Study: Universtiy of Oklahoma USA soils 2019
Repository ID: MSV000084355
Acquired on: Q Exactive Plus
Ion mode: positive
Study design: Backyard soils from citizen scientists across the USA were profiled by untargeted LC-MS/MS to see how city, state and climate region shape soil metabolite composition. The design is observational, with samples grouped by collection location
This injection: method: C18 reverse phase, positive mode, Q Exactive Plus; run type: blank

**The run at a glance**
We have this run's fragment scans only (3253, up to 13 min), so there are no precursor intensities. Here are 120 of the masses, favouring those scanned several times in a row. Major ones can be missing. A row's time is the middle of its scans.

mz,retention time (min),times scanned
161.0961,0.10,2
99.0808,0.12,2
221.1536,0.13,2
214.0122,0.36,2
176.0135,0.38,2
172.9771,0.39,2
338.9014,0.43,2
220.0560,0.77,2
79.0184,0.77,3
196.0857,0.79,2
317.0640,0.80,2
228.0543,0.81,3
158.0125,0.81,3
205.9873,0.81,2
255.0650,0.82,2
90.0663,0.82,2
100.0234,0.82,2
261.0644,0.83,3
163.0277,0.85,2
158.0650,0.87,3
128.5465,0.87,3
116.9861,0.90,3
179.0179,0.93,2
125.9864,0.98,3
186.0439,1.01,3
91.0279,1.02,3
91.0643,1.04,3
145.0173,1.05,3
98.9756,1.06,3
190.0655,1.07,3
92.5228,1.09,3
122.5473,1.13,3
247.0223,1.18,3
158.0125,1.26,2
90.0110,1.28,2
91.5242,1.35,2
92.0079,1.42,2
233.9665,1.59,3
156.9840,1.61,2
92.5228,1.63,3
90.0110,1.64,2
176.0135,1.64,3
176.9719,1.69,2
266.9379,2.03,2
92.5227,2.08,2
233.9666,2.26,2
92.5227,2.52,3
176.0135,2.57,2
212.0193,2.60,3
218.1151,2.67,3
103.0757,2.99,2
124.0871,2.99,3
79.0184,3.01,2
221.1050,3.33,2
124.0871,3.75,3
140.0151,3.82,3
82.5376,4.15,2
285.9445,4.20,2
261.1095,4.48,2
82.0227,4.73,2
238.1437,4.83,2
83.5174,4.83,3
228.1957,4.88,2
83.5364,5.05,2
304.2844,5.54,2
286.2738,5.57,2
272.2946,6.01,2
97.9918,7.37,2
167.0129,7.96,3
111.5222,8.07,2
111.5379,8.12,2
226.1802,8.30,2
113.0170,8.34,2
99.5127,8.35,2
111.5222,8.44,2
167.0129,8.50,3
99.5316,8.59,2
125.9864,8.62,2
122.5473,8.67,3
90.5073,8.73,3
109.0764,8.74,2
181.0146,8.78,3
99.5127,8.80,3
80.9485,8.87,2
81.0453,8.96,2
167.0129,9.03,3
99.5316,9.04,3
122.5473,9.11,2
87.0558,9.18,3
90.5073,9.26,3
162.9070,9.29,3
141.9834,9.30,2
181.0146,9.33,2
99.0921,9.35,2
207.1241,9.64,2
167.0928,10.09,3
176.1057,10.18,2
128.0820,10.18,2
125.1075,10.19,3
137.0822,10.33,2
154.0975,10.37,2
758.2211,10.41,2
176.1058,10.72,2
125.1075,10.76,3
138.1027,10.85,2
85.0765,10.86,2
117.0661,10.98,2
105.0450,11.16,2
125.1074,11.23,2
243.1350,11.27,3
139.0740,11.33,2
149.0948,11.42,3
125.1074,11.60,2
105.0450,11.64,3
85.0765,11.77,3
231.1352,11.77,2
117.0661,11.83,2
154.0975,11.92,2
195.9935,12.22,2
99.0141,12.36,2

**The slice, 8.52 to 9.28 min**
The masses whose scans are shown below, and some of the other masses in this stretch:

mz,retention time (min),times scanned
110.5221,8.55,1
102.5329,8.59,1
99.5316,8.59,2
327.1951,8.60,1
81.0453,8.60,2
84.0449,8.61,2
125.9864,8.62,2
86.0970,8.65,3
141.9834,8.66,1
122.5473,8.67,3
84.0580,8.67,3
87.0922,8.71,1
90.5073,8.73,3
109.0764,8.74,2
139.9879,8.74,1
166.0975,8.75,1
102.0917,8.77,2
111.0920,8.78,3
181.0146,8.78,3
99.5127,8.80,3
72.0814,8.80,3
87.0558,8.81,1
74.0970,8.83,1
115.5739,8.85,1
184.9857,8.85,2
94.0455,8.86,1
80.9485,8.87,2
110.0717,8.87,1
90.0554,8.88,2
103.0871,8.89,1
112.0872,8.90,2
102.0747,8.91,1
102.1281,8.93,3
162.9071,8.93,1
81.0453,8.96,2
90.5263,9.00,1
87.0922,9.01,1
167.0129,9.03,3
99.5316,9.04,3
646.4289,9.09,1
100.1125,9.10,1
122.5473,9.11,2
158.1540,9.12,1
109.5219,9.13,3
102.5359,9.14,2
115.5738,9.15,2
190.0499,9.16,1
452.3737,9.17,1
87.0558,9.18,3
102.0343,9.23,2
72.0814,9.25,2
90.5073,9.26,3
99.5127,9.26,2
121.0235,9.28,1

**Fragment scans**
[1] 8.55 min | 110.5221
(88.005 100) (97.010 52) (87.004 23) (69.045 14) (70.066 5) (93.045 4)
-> Unknown.

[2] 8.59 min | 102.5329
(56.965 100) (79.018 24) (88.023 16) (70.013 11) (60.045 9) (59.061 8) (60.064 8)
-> No confident match or formula.

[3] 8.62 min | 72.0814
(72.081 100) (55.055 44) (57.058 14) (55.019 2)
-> Tentative composition C4H10N+. Confidence 0.87.
Peaks: 55.055 C4H7+ (loss of NH3); 72.081 precursor

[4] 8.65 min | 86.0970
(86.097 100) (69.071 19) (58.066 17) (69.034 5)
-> C5H12N+; most likely C5H11N as [M+H]+. No structure assigned. Confidence 0.90.
Ranked candidates for C5H11N [M+H]+: 0.20 Piperidine, C1CCNCC1; 0.10 3-methylbutan-1-imine, CC(C)CC=N; 0.04 2-methylbutan-1-imine, CCC(C)C=N; 0.66 other
Peaks: 58.066 C3H8N+ (loss of C2H4); 69.071 C5H9+ (loss of NH3); 86.097 precursor

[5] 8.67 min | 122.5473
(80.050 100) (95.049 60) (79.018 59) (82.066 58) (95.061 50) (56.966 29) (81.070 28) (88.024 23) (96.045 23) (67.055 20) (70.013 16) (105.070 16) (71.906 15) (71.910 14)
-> No annotation.

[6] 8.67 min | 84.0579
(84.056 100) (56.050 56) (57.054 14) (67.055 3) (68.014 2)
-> C3H6N3+; most likely C3H5N3 as [M+H]+. No structure assigned.

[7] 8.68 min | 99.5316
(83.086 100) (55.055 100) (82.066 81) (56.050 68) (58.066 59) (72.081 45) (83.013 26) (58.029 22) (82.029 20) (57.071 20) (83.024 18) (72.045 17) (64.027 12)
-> No confident match or formula.

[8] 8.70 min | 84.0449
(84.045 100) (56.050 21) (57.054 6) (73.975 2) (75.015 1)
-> C4H6NO+; most likely C4H5NO as [M+H]+. No structure assigned. Confidence 0.80.
Peaks: 56.050 C3H6N+ (loss of CO); 84.045 precursor

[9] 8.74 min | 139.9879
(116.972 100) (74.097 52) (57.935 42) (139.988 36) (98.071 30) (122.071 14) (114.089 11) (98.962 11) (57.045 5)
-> Reads as inorganic or metal-containing ion. A better scan would help confirm this. Confidence 0.70.

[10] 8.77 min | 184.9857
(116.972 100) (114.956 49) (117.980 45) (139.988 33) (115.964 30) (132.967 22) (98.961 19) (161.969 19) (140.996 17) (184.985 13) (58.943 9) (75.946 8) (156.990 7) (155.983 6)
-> Reads as inorganic or metal-containing ion. Confidence 0.80.

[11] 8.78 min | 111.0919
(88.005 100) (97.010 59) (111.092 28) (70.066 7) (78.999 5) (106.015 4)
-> The ion is C6H11N2+. A better scan would help confirm this. Much of the strong signal is not assigned to this ion.

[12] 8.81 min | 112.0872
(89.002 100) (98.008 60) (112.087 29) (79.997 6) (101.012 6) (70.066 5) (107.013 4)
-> C5H10N3+; most likely C5H9N3 as [M+H]+. No structure assigned. Much of the strong signal is not assigned to this ion.

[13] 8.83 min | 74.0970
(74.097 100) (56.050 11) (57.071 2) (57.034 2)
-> The ion is C4H12N+.

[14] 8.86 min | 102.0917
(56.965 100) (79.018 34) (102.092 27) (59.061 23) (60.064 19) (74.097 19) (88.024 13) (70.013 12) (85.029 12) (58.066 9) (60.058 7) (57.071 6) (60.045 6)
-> The ion is C5H12NO+. A better scan would help confirm this. Much of the strong signal is not assigned to this ion.

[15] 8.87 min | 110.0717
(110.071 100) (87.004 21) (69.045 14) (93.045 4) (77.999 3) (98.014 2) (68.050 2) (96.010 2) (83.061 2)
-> Tentative composition C5H8N3+.

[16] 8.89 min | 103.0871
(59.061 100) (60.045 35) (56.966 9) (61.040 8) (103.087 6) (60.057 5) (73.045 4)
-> C4H11N2O+; most likely C4H10N2O as [M+H]+. No structure assigned. Confidence 0.89.
Ranked candidates for C4H10N2O [M+H]+: 0.09 2,5-dimethyl-1,3,4-oxadiazolidine, CC1NNC(C)O1; 0.03 3,5-dimethyl-1,2,4-oxadiazolidine, CC1NOC(C)N1; 0.88 other
Peaks: 59.061 C2H7N2+ (loss of C2H4O); 60.045 C2H6NO+ (loss of C2H5N); 103.087 precursor

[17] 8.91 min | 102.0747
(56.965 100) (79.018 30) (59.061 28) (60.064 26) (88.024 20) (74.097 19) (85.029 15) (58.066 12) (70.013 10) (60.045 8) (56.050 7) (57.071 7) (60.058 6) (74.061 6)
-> Losses from the precursor: C2H2O to 60.064.

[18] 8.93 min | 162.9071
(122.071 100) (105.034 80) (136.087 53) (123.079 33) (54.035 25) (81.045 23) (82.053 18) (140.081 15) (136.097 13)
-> Not annotated.

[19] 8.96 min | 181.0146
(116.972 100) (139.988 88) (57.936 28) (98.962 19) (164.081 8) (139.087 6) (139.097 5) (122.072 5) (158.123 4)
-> Reads as inorganic or metal-containing ion. Confidence 0.80.

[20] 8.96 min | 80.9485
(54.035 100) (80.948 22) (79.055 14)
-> No confident match or formula.

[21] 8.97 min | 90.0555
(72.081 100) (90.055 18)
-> The ion is C3H8NO2+. A better scan would help confirm this. Much of the strong signal is not assigned to this ion.

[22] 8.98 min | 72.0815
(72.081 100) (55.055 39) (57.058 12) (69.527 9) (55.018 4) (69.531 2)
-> Tentative composition C4H10N+. Confidence 0.87.
Peaks: 55.055 C4H7+ (loss of NH3); 72.081 precursor

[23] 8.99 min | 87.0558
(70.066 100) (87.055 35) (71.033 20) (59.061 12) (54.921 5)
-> Tentative composition C3H7N2O+. A better scan would help confirm this.

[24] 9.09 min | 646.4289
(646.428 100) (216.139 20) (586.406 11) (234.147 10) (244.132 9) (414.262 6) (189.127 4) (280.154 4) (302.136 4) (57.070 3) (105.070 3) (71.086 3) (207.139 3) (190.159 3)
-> Tentative composition C35H61NNaO8+. A better scan would help confirm this. Confidence 0.75.
Peaks: 57.070 C4H9+; 71.086 C5H11+; 105.070 C8H9+; 190.159 C13H20N+; 207.139 C13H19O2+; 216.139 C14H18NO+; 234.147 C12H21NNaO2+; 302.136 C15H21NNaO4+; 414.262 C23H37NNaO4+; 586.406 C33H57NNaO6+ (loss of C2H4O2); 646.428 precursor

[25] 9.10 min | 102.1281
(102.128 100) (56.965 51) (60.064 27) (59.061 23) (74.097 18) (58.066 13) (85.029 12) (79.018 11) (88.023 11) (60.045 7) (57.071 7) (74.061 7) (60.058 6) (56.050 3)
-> Tentative composition C6H16N+.

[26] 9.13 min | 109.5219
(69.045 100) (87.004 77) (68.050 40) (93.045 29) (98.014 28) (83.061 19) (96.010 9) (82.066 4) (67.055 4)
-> Unassigned.

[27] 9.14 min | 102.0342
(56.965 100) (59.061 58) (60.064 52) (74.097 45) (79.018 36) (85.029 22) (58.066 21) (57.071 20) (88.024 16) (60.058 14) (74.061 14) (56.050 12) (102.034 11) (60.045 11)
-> Not annotated.

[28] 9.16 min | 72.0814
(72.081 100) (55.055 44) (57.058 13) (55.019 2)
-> Tentative composition C4H10N+. Confidence 0.87.
Peaks: 55.055 C4H7+ (loss of NH3); 72.081 precursor

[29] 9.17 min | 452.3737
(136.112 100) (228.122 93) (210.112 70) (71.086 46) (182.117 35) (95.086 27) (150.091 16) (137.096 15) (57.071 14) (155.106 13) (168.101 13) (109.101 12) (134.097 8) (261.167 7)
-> Tentative composition C27H50NO4+. Confidence 0.76.
Peaks: 57.071 C4H9+; 71.086 C5H11+; 95.086 C7H11+; 109.101 C8H13+; 134.097 C9H12N+; 136.112 C9H14N+; 137.096 C9H13O+; 150.091 C9H12NO+; 155.106 C9H15O2+; 168.101 C9H14NO2+; 182.117 C10H16NO2+; 210.112 C11H16NO3+; 228.122 C11H18NO4+

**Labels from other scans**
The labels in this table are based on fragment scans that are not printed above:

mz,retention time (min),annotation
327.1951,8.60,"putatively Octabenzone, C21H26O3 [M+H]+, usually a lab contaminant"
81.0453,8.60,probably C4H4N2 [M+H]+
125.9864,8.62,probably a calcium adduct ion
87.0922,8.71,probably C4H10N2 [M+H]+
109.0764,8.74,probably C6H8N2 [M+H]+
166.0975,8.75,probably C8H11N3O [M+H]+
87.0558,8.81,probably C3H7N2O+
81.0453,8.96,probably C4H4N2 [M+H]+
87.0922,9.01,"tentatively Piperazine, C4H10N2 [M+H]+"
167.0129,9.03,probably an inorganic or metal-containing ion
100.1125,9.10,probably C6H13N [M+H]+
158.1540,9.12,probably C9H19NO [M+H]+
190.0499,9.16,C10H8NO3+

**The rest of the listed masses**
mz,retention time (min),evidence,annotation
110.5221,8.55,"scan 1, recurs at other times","unknown (perhaps background, or a peak's tail)"
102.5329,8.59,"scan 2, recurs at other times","unknown (perhaps background, or a peak's tail)"
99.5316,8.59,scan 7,unknown
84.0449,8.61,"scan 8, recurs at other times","probably C4H5NO [M+H]+ (perhaps background, or a peak's tail)"
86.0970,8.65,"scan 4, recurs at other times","probably C5H11N [M+H]+ (perhaps background, or a peak's tail)"
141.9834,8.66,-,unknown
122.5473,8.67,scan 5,unknown
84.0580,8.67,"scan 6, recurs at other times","probably C3H5N3 [M+H]+ (perhaps background, or a peak's tail)"
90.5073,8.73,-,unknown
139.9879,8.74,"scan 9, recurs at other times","probably an inorganic or metal-containing ion (perhaps background, or a peak's tail)"
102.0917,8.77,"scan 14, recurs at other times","probably C5H12NO+ (the spectrum may be mixed) (perhaps background, or a peak's tail)"
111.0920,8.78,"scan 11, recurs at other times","probably C6H11N2+ (the spectrum may be mixed) (perhaps background, or a peak's tail)"
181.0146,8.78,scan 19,probably an inorganic or metal-containing ion
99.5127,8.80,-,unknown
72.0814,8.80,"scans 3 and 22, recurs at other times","tentatively C4H10N+ (perhaps background, or a peak's tail)"
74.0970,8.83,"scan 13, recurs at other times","probably C4H12N+ (perhaps background, or a peak's tail)"
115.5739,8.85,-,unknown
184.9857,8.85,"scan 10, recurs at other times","probably an inorganic or metal-containing ion (perhaps background, or a peak's tail)"
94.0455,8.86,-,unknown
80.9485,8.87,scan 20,unknown
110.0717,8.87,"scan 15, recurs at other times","tentatively C5H8N3+ (perhaps background, or a peak's tail)"
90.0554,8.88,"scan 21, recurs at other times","probably C3H8NO2+ (the spectrum may be mixed) (perhaps background, or a peak's tail)"
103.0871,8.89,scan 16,probably C4H10N2O [M+H]+
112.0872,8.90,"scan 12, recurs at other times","probably C5H9N3 [M+H]+ (the spectrum may be mixed) (perhaps background, or a peak's tail)"
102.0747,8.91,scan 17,unknown
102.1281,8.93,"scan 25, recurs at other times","tentatively C6H16N+ (perhaps background, or a peak's tail)"
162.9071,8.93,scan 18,unknown
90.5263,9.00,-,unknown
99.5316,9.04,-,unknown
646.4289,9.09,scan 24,tentatively C35H61NNaO8+
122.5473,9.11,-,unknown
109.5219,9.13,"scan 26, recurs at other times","unknown (perhaps background, or a peak's tail)"
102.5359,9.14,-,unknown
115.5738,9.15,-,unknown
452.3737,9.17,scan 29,tentatively C27H50NO4+
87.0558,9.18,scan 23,tentatively C3H7N2O+
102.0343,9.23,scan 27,unknown
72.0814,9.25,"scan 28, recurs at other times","tentatively C4H10N+ (perhaps background, or a peak's tail)"
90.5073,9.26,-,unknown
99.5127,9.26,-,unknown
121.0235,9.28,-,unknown